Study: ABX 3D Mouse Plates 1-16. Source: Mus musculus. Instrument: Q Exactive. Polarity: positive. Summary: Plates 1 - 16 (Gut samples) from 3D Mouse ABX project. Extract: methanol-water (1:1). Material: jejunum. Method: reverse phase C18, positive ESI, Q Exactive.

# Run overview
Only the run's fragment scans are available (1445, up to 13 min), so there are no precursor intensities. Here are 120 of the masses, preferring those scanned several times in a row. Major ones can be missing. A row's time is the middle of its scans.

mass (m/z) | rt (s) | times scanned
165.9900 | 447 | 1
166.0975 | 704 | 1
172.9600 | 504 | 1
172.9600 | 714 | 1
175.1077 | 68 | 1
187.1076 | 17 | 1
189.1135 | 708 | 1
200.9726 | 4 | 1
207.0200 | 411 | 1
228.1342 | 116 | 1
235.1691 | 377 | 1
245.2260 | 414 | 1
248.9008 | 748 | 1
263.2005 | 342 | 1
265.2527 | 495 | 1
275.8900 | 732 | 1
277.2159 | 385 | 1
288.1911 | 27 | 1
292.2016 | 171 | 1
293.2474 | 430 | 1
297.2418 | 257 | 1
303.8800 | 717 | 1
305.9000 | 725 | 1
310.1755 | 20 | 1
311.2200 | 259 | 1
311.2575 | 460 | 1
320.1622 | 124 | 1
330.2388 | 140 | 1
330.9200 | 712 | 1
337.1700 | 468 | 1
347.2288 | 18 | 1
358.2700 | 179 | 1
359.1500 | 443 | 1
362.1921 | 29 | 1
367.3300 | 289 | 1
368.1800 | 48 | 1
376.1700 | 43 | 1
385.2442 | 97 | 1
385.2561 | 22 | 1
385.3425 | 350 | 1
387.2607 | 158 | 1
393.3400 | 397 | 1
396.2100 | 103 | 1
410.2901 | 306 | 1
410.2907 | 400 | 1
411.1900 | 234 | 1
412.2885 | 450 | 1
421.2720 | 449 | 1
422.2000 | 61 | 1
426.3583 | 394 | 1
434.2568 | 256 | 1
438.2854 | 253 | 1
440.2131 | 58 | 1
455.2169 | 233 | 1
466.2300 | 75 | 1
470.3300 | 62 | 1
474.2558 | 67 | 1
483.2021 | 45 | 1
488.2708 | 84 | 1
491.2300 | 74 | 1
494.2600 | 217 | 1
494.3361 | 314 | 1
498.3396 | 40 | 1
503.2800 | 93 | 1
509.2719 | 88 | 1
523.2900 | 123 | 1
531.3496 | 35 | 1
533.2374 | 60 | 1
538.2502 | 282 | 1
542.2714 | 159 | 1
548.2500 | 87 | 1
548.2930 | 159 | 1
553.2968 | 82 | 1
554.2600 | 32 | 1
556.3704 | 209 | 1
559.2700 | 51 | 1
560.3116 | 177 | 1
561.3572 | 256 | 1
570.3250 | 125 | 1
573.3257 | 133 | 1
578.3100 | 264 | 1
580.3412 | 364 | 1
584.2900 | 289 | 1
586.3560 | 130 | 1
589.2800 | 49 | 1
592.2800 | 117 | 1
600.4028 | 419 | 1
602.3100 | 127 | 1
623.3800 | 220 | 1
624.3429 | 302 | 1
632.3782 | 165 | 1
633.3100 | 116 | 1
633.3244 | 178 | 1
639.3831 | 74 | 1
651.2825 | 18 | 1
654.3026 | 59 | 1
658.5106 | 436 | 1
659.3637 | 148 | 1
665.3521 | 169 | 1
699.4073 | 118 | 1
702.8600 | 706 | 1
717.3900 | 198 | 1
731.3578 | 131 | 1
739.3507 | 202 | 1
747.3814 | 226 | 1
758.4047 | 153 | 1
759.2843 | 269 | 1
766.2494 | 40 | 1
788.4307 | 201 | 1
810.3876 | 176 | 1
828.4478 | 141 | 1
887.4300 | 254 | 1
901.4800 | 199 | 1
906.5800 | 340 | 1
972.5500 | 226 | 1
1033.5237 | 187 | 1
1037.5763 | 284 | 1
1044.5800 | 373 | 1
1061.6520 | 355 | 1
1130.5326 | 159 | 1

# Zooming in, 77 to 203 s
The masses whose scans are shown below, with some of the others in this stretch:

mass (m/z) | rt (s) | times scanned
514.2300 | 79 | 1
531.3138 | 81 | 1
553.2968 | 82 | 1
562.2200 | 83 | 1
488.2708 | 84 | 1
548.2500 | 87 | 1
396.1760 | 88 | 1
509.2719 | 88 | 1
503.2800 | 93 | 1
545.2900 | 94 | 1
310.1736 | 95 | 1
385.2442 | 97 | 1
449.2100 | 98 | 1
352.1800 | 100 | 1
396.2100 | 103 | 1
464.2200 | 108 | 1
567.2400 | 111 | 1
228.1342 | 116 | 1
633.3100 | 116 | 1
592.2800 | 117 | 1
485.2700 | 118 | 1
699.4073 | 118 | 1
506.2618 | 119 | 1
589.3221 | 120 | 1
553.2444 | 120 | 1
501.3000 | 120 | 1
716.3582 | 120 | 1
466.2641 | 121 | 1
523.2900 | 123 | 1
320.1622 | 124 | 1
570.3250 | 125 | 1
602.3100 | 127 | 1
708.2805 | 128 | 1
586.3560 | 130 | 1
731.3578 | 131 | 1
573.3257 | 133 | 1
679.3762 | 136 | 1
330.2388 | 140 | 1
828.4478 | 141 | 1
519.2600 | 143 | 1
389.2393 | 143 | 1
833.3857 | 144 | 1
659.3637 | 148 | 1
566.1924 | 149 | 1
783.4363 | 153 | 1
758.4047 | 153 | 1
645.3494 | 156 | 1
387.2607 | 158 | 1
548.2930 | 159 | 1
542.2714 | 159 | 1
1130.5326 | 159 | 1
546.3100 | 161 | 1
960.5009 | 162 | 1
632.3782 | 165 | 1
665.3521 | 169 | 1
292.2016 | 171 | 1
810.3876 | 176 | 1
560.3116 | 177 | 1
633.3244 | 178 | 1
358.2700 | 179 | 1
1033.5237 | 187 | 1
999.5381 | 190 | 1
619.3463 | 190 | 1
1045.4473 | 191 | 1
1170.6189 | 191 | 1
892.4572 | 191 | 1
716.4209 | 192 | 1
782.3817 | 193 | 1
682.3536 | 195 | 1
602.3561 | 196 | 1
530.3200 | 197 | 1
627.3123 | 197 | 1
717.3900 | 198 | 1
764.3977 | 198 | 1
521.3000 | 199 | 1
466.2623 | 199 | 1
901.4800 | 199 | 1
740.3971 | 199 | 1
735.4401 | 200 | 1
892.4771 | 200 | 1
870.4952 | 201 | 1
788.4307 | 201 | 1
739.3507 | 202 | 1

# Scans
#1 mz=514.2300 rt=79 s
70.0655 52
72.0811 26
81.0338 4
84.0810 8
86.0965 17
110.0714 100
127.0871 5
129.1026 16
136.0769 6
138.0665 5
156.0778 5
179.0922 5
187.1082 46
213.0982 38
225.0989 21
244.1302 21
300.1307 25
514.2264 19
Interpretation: Tentative composition C20H37N5NaO7S+. This ion alone may not settle the call.
Assigned peaks:
514.2264: C20H37N5NaO7S+ (precursor)
300.1307: C11H18N5O5+
225.0989: C9H13N4O3+
213.0982: C8H13N4O3+
187.1082: C8H15N2O3+
138.0665: C6H8N3O+
127.0871: C6H11N2O+
110.0714: C5H8N3+
86.0965: C5H12N+
84.0810: C5H10N+
81.0338: C5H5O+
72.0811: C4H10N+
70.0655: C4H8N+

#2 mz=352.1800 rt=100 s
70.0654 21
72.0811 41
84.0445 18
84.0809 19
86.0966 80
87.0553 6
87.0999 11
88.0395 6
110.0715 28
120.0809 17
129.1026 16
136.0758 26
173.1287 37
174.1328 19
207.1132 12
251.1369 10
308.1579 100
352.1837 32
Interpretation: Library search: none. No confident formula. Small ions: 173.1287 C8H17N2O2+, 136.0758 C8H10NO+, 120.0809 C8H10N+, 110.0715 C5H8N3+, 88.0395 C3H6NO2+, 87.0553 C3H7N2O+, 86.0966 C5H12N+, 84.0809 C5H10N+, 84.0445 C4H6NO+, 72.0811 C4H10N+, 70.0654 C4H8N+.

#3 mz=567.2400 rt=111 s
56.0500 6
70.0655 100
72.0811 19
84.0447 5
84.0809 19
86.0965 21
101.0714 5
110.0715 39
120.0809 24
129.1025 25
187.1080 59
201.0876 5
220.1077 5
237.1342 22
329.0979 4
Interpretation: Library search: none. No confident formula. Small ions: 120.0809 C8H10N+, 110.0715 C5H8N3+, 86.0965 C5H12N+, 84.0809 C5H10N+, 72.0811 C4H10N+, 70.0655 C4H8N+, 56.0500 C3H6N+.

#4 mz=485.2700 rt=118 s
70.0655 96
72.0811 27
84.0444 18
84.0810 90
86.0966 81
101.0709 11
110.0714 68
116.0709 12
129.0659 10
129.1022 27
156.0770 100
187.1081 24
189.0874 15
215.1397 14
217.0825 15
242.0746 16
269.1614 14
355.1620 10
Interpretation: Tentative composition C21H37N6O7+. The call may need more than this one scan.
Assigned peaks:
355.1620: C15H23N4O6+
269.1614: C12H21N4O3+
215.1397: C10H19N2O3+
189.0874: C7H13N2O4+
187.1081: C8H15N2O3+
156.0770: C6H10N3O2+
129.0659: C5H9N2O2+
116.0709: C5H10NO2+
110.0714: C5H8N3+
101.0709: C4H9N2O+
86.0966: C5H12N+
84.0810: C5H10N+
84.0444: C4H6NO+
72.0811: C4H10N+
70.0655: C4H8N+

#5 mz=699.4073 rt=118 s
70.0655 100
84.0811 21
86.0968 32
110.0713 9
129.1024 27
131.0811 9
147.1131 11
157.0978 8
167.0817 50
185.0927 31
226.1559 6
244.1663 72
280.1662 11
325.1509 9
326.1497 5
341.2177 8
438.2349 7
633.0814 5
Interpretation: Tentative composition C31H55N8O10+.
Assigned peaks:
326.1497: C18H20N3O3+
280.1662: C14H22N3O3+
244.1663: C11H22N3O3+
226.1559: C11H20N3O2+
185.0927: C8H13N2O3+
167.0817: C8H11N2O2+
157.0978: C7H13N2O2+
147.1131: C6H15N2O2+
131.0811: C5H11N2O2+
110.0713: C5H8N3+
86.0968: C5H12N+
84.0811: C5H10N+
70.0655: C4H8N+

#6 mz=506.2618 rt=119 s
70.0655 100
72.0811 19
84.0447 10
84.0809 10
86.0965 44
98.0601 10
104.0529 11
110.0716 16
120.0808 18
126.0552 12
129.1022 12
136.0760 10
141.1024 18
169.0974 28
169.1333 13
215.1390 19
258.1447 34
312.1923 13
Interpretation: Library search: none. No confident formula. Small ions: 169.0974 C8H13N2O2+, 141.1024 C7H13N2O+, 136.0760 C8H10NO+, 126.0552 C6H8NO2+, 120.0808 C8H10N+, 98.0601 C5H8NO+, 86.0965 C5H12N+, 84.0809 C5H10N+, 84.0447 C4H6NO+, 72.0811 C4H10N+, 70.0655 C4H8N+.

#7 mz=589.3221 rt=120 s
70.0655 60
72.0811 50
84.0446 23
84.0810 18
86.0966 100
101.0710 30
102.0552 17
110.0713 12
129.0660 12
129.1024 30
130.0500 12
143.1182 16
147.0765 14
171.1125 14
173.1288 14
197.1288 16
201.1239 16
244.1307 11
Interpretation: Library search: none. No confident formula. Small ions: 173.1288 C8H17N2O2+, 147.0765 C5H11N2O3+, 143.1182 C7H15N2O+, 130.0500 C5H8NO3+, 129.0660 C5H9N2O2+, 110.0713 C5H8N3+, 102.0552 C4H8NO2+, 101.0710 C4H9N2O+, 86.0966 C5H12N+, 84.0810 C5H10N+, 84.0446 C4H6NO+, 72.0811 C4H10N+, 70.0655 C4H8N+.

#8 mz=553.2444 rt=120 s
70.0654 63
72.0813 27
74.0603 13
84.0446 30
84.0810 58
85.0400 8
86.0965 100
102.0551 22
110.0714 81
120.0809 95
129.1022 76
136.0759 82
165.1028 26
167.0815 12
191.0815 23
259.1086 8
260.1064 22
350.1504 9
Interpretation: Ion C24H37N6O7S+, likely [M+H]+ of C24H36N6O7S; structure open. A better scan would help confirm this.
Chance of each structure for C24H36N6O7S [M+H]+:
CSCCC(NC(=O)C(CCC(N)=O)NC(=O)C(CCC(N)=O)NC(=O)C(N)Cc1ccccc1)C(=O)O (in silico) (17%)
none of these (83%)
Assigned peaks:
350.1504: C12H24N5O5S+
259.1086: C14H15N2O3+
191.0815: C10H11N2O2+
167.0815: C8H11N2O2+
165.1028: C9H13N2O+
136.0759: C8H10NO+
120.0809: C8H10N+
110.0714: C5H8N3+
102.0551: C4H8NO2+
86.0965: C5H12N+
85.0400: C3H5N2O+
84.0810: C5H10N+
84.0446: C4H6NO+
74.0603: C3H8NO+
72.0813: C4H10N+
70.0654: C4H8N+

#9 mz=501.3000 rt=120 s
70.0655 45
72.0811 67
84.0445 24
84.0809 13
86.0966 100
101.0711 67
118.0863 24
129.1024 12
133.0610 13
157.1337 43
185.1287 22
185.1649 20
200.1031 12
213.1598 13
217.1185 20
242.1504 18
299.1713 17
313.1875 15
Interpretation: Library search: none. No confident formula. Small ions: 157.1337 C8H17N2O+, 118.0863 C5H12NO2+, 101.0711 C4H9N2O+, 86.0966 C5H12N+, 84.0809 C5H10N+, 84.0445 C4H6NO+, 72.0811 C4H10N+, 70.0655 C4H8N+.

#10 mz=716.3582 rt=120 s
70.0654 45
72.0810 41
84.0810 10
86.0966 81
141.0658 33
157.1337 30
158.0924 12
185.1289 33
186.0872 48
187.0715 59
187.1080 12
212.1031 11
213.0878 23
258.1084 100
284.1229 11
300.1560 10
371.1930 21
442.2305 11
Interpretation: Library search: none. No confident formula. Small ions: 158.0924 C6H12N3O2+, 157.1337 C8H17N2O+, 141.0658 C6H9N2O2+, 86.0966 C5H12N+, 84.0810 C5H10N+, 72.0810 C4H10N+, 70.0654 C4H8N+.

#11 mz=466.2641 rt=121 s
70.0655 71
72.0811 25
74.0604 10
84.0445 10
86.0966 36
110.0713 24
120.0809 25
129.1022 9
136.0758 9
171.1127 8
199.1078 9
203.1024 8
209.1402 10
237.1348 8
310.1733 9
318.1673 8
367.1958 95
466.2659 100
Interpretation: Ion C20H37N5NaO6+, likely [M+Na]+ of C20H37N5O6; structure open.
Assigned peaks:
466.2659: C20H37N5NaO6+ (precursor)
367.1958: C15H28N4NaO5+
237.1348: C11H17N4O2+
209.1402: C10H17N4O+
203.1024: C8H15N2O4+
199.1078: C9H15N2O3+
171.1127: C8H15N2O2+
136.0758: C8H10NO+
120.0809: C8H10N+
110.0713: C5H8N3+
86.0966: C5H12N+
84.0445: C4H6NO+
74.0604: C3H8NO+
72.0811: C4H10N+
70.0655: C4H8N+

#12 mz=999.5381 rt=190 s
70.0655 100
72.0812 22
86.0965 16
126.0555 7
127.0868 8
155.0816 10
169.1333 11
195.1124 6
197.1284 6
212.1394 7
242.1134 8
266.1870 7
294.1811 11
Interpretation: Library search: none. No confident formula. Small ions: 155.0816 C7H11N2O2+, 127.0868 C6H11N2O+, 126.0555 C6H8NO2+, 86.0965 C5H12N+, 72.0812 C4H10N+, 70.0655 C4H8N+.

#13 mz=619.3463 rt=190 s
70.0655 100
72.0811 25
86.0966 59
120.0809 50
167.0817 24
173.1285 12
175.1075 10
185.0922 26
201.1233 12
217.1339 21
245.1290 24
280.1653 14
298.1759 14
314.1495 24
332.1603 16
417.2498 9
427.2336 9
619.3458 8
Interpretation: Ion C30H47N6O8+, likely [M+H]+ of C30H46N6O8; structure open.
Chance of each structure for C30H46N6O8 [M+H]+:
CC(C)CC(NC(=O)C(CO)NC(=O)C1CCCN1C(=O)C(N)Cc1ccccc1)C(=O)NC(C(=O)NCC(=O)O)C(C)C (in silico) (10%)
CCC(C)C(NC(=O)C(CO)NC(=O)C1CCCN1C(=O)C(N)Cc1ccccc1)C(=O)NC(C(=O)NCC(=O)O)C(C)C (in silico) (3%)
none of these (87%)
Assigned peaks:
619.3458: C30H47N6O8+ (precursor)
332.1603: C17H22N3O4+
314.1495: C17H20N3O3+
298.1759: C14H24N3O4+
280.1653: C14H22N3O3+
245.1290: C14H17N2O2+
217.1339: C13H17N2O+
201.1233: C9H17N2O3+
185.0922: C8H13N2O3+
175.1075: C7H15N2O3+
173.1285: C8H17N2O2+
167.0817: C8H11N2O2+
120.0809: C8H10N+
86.0966: C5H12N+
72.0811: C4H10N+
70.0655: C4H8N+

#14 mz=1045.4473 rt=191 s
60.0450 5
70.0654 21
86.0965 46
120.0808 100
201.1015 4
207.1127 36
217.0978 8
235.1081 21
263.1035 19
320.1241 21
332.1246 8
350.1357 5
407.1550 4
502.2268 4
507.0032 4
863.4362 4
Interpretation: Tentative composition C46H65N10O18+.
Assigned peaks:
320.1241: C15H18N3O5+
235.1081: C12H15N2O3+
217.0978: C12H13N2O2+
207.1127: C11H15N2O2+
120.0808: C8H10N+
86.0965: C5H12N+
70.0654: C4H8N+
60.0450: C2H6NO+

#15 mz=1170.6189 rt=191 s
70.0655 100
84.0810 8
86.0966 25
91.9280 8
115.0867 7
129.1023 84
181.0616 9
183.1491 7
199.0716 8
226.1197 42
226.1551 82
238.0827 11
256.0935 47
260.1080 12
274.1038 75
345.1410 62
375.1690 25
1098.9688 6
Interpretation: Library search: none. No confident formula. Small ions: 115.0867 C5H11N2O+, 86.0966 C5H12N+, 84.0810 C5H10N+, 70.0655 C4H8N+.

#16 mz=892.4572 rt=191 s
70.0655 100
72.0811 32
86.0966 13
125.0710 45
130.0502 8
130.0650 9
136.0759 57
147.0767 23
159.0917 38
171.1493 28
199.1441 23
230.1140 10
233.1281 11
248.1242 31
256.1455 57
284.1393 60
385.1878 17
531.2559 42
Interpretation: Likely CC(C)C(N)C(=O)NC(C(=O)NC(Cc1ccc(O)cc1)C(=O)N1CCCC1C(=O)NC(Cc1c[nH]c2ccccc12)C(=O)NC(C(=O)NC(CCC(N)=O)C(=O)O)C(C)O)C(C)C or a close isomer (C44H61N9O11, [M+H]+).
Assigned peaks:
284.1393: C16H18N3O2+
256.1455: C15H18N3O+
248.1242: C9H18N3O5+
233.1281: C13H17N2O2+
199.1441: C10H19N2O2+
171.1493: C9H19N2O+
159.0917: C10H11N2+
147.0767: C5H11N2O3+
136.0759: C8H10NO+
130.0650: C9H8N+
130.0502: C5H8NO3+
125.0710: C6H9N2O+
86.0966: C5H12N+
72.0811: C4H10N+
70.0655: C4H8N+

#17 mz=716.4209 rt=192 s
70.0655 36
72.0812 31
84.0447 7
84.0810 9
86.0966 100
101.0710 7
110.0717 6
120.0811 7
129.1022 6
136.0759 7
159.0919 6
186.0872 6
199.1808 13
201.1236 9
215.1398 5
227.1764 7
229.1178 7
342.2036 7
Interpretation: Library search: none. No confident formula. Small ions: 159.0919 C10H11N2+, 136.0759 C8H10NO+, 120.0811 C8H10N+, 101.0710 C4H9N2O+, 86.0966 C5H12N+, 84.0810 C5H10N+, 84.0447 C4H6NO+, 72.0812 C4H10N+, 70.0655 C4H8N+.

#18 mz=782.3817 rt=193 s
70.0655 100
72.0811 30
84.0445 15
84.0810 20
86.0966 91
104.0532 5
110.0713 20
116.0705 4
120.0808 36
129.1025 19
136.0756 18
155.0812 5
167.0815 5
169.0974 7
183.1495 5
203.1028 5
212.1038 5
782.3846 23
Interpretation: Tentative composition C35H53N9NaO10+. This ion alone may not settle the call.
Assigned peaks:
782.3846: C35H53N9NaO10+ (precursor)
203.1028: C8H15N2O4+
183.1495: C10H19N2O+
169.0974: C8H13N2O2+
167.0815: C8H11N2O2+
155.0812: C7H11N2O2+
136.0756: C8H10NO+
120.0808: C8H10N+
116.0705: C5H10NO2+
110.0713: C5H8N3+
86.0966: C5H12N+
84.0810: C5H10N+
84.0445: C4H6NO+
72.0811: C4H10N+
70.0655: C4H8N+

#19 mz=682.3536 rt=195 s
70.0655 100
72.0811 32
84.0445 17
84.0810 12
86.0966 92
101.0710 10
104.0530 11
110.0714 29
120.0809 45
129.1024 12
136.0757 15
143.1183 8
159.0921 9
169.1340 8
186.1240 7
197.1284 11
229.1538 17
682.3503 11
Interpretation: Ion C32H49N7NaO8+, likely [M+Na]+ of C32H49N7O8; structure open. This ion alone may not settle the call.
Assigned peaks:
682.3503: C32H49N7NaO8+ (precursor)
197.1284: C10H17N2O2+
186.1240: C8H16N3O2+
169.1340: C9H17N2O+
159.0921: C10H11N2+
143.1183: C7H15N2O+
136.0757: C8H10NO+
120.0809: C8H10N+
110.0714: C5H8N3+
101.0710: C4H9N2O+
86.0966: C5H12N+
84.0810: C5H10N+
84.0445: C4H6NO+
72.0811: C4H10N+
70.0655: C4H8N+

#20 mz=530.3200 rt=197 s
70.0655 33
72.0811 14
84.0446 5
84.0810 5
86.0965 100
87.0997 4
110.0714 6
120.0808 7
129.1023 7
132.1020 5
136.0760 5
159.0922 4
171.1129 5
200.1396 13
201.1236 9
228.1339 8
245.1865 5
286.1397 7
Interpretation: Tentative composition C24H44N5O8+. A better scan would help confirm this.
Assigned peaks:
286.1397: C12H20N3O5+
245.1865: C12H25N2O3+
228.1339: C10H18N3O3+
201.1236: C9H17N2O3+
200.1396: C9H18N3O2+
171.1129: C8H15N2O2+
159.0922: C10H11N2+
136.0760: C8H10NO+
132.1020: C6H14NO2+
120.0808: C8H10N+
110.0714: C5H8N3+
86.0965: C5H12N+
84.0810: C5H10N+
84.0446: C4H6NO+
72.0811: C4H10N+
70.0655: C4H8N+

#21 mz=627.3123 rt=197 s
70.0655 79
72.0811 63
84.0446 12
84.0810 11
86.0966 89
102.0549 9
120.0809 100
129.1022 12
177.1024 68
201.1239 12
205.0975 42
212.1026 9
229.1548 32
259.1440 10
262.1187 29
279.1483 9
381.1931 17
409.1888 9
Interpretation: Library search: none. No confident formula. Small ions: 120.0809 C8H10N+, 102.0549 C4H8NO2+, 86.0966 C5H12N+, 84.0810 C5H10N+, 84.0446 C4H6NO+, 72.0811 C4H10N+, 70.0655 C4H8N+.

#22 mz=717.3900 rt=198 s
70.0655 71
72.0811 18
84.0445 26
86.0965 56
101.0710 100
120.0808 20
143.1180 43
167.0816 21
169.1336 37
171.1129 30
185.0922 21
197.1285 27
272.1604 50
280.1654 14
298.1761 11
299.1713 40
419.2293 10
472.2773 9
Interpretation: Ion C34H53N8O9+, likely [M+H]+ of C34H52N8O9; structure open.
Assigned peaks:
472.2773: C21H38N5O7+
298.1761: C14H24N3O4+
280.1654: C14H22N3O3+
272.1604: C12H22N3O4+
197.1285: C10H17N2O2+
185.0922: C8H13N2O3+
171.1129: C8H15N2O2+
169.1336: C9H17N2O+
167.0816: C8H11N2O2+
143.1180: C7H15N2O+
120.0808: C8H10N+
101.0710: C4H9N2O+
86.0965: C5H12N+
84.0445: C4H6NO+
72.0811: C4H10N+
70.0655: C4H8N+

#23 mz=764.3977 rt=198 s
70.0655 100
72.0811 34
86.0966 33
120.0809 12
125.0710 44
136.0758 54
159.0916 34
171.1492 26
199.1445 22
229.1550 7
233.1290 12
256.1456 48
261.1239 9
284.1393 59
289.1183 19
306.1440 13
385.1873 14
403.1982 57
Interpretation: Likely CC(C)C(N)C(=O)NC(C(=O)NC(Cc1ccc(O)cc1)C(=O)N1CCCC1C(=O)NC(Cc1c[nH]c2ccccc12)C(=O)NC(C(=O)O)C(C)O)C(C)C or a close isomer (C39H53N7O9, [M+H]+). Likely class: Polypeptides.
Assigned peaks:
289.1183: C15H17N2O4+
284.1393: C16H18N3O2+
261.1239: C14H17N2O3+
256.1456: C15H18N3O+
233.1290: C13H17N2O2+
229.1550: C11H21N2O3+
199.1445: C10H19N2O2+
171.1492: C9H19N2O+
159.0916: C10H11N2+
136.0758: C8H10NO+
125.0710: C6H9N2O+
120.0809: C8H10N+
86.0966: C5H12N+
72.0811: C4H10N+
70.0655: C4H8N+

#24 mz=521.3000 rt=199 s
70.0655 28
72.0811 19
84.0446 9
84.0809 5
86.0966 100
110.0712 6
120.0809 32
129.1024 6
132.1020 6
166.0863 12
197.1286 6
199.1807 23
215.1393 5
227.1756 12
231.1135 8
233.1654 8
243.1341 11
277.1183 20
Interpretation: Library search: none. Candidate ion formulas, none certain: C31H41N2O5+, score 0.22. Small ions: 132.1020 C6H14NO2+, 120.0809 C8H10N+, 110.0712 C5H8N3+, 86.0966 C5H12N+, 84.0446 C4H6NO+, 72.0811 C4H10N+, 70.0655 C4H8N+.

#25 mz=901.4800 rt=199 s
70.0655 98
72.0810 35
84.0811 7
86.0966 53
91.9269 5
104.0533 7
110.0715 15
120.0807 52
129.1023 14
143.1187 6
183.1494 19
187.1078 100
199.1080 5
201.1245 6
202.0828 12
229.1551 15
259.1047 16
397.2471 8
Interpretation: Tentative composition C42H65N10O12+. This ion alone may not settle the call.
Assigned peaks:
229.1551: C11H21N2O3+
201.1245: C9H17N2O3+
199.1080: C9H15N2O3+
187.1078: C8H15N2O3+
183.1494: C10H19N2O+
143.1187: C7H15N2O+
120.0807: C8H10N+
110.0715: C5H8N3+
86.0966: C5H12N+
84.0811: C5H10N+
72.0810: C4H10N+
70.0655: C4H8N+

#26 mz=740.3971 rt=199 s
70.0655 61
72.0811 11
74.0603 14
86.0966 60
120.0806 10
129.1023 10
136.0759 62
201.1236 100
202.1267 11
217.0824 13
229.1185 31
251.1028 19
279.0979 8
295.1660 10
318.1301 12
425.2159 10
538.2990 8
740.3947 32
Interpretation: Tentative composition C35H55N7NaO9+. This ion alone may not settle the call.
Assigned peaks:
740.3947: C35H55N7NaO9+ (precursor)
229.1185: C10H17N2O4+
217.0824: C8H13N2O5+
201.1236: C9H17N2O3+
136.0759: C8H10NO+
120.0806: C8H10N+
86.0966: C5H12N+
74.0603: C3H8NO+
72.0811: C4H10N+
70.0655: C4H8N+

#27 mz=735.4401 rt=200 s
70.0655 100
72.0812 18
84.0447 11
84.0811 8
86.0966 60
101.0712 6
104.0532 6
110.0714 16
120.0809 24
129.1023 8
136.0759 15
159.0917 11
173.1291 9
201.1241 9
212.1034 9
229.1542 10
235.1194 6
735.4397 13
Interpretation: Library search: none. No confident formula. Small ions: 159.0917 C10H11N2+, 136.0759 C8H10NO+, 120.0809 C8H10N+, 110.0714 C5H8N3+, 101.0712 C4H9N2O+, 86.0966 C5H12N+, 84.0811 C5H10N+, 84.0447 C4H6NO+, 72.0812 C4H10N+, 70.0655 C4H8N+.

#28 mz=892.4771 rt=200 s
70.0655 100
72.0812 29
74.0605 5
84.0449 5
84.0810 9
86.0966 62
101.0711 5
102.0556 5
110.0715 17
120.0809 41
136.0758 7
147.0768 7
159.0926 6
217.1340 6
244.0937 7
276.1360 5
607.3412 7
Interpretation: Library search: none. No confident formula. Small ions: 147.0768 C5H11N2O3+, 136.0758 C8H10NO+, 120.0809 C8H10N+, 110.0715 C5H8N3+, 102.0556 C4H8NO2+, 86.0966 C5H12N+, 84.0810 C5H10N+, 74.0605 C3H8NO+, 72.0812 C4H10N+, 70.0655 C4H8N+.

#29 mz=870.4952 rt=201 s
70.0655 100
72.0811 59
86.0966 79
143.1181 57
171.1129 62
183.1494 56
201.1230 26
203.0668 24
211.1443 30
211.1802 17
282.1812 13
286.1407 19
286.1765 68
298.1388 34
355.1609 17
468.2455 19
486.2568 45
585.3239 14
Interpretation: Tentative composition C39H68N9O13+. This ion alone may not settle the call.
Assigned peaks:
282.1812: C14H24N3O3+
211.1802: C12H23N2O+
211.1443: C11H19N2O2+
201.1230: C9H17N2O3+
183.1494: C10H19N2O+
171.1129: C8H15N2O2+
143.1181: C7H15N2O+
86.0966: C5H12N+
72.0811: C4H10N+
70.0655: C4H8N+

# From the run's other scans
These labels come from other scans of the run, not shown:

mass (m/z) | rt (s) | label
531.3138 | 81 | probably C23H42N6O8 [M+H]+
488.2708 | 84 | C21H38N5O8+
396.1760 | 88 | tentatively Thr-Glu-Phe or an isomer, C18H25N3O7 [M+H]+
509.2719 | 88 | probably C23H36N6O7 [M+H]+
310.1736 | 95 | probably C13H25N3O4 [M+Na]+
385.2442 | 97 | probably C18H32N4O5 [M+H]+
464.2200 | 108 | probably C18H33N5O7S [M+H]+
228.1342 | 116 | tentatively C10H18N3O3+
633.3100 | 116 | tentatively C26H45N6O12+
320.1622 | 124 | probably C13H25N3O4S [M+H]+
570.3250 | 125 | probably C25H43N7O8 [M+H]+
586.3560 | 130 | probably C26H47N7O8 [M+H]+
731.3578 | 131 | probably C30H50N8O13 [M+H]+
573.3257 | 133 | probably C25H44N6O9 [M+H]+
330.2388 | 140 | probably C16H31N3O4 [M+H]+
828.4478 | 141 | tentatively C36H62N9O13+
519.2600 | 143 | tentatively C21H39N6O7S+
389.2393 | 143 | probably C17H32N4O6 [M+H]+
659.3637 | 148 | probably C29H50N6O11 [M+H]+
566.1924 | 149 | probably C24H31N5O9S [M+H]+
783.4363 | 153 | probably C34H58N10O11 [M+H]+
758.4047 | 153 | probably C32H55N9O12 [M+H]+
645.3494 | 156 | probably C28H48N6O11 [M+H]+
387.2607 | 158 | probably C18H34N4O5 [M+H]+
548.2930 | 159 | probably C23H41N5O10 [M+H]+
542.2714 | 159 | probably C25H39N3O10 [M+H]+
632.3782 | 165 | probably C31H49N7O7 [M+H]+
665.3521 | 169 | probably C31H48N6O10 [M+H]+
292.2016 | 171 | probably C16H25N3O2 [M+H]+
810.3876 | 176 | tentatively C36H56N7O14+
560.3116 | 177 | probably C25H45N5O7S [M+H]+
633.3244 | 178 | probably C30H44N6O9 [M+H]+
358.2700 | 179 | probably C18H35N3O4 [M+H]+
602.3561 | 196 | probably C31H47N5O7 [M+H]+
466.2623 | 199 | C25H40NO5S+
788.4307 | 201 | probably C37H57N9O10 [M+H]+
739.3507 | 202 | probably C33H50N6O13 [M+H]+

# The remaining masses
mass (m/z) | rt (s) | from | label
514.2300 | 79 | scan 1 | tentatively C20H37N5NaO7S+
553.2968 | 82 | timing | probably [M+Na]+ of the molecule that gives 531.3138 (C23H42N6O8)
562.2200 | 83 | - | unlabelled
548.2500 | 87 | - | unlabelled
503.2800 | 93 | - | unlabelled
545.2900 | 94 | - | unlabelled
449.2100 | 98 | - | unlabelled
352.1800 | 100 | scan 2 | unlabelled
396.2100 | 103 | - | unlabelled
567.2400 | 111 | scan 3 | unlabelled
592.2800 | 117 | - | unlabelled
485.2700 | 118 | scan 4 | tentatively C21H37N6O7+
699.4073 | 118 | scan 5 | tentatively C31H55N8O10+
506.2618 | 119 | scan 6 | unlabelled
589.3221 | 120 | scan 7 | unlabelled
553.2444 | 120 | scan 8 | probably C24H36N6O7S [M+H]+
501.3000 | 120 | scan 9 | unlabelled
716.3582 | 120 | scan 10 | unlabelled
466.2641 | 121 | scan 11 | probably C20H37N5O6 [M+Na]+
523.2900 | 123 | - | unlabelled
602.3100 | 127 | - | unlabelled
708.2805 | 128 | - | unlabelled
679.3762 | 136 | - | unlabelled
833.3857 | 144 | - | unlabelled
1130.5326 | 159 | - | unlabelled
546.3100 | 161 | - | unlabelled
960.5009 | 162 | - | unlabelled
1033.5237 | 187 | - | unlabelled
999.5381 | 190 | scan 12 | unlabelled
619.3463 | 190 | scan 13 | probably C30H46N6O8 [M+H]+
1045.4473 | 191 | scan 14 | tentatively C46H65N10O18+
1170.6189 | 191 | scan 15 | unlabelled
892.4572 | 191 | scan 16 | likely CC(C)C(N)C(=O)NC(C(=O)NC(Cc1ccc(O)cc1)C(=O)N1CCCC1C(=O)NC(Cc1c[nH]c2ccccc12)C(=O)NC(C(=O)NC(CCC(N)=O)C(=O)O)C(C)O)C(C)C or an isomer, C44H61N9O11 [M+H]+
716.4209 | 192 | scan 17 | unlabelled
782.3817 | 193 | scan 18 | tentatively C35H53N9NaO10+
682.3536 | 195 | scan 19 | probably C32H49N7O8 [M+Na]+
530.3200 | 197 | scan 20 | tentatively C24H44N5O8+
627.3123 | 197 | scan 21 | unlabelled
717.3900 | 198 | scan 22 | probably C34H52N8O9 [M+H]+
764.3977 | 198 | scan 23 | likely CC(C)C(N)C(=O)NC(C(=O)NC(Cc1ccc(O)cc1)C(=O)N1CCCC1C(=O)NC(Cc1c[nH]c2ccccc12)C(=O)NC(C(=O)O)C(C)O)C(C)C or an isomer, C39H53N7O9 [M+H]+
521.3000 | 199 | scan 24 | unlabelled
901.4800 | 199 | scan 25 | tentatively C42H65N10O12+
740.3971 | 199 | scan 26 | tentatively C35H55N7NaO9+
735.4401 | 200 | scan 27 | unlabelled
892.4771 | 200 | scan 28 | unlabelled
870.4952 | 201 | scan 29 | tentatively C39H68N9O13+

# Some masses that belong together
- At 81 s, 2 masses probably come from one molecule, C23H42N6O8: 531.3138 [M+H]+ and 553.2968 [M+Na]+.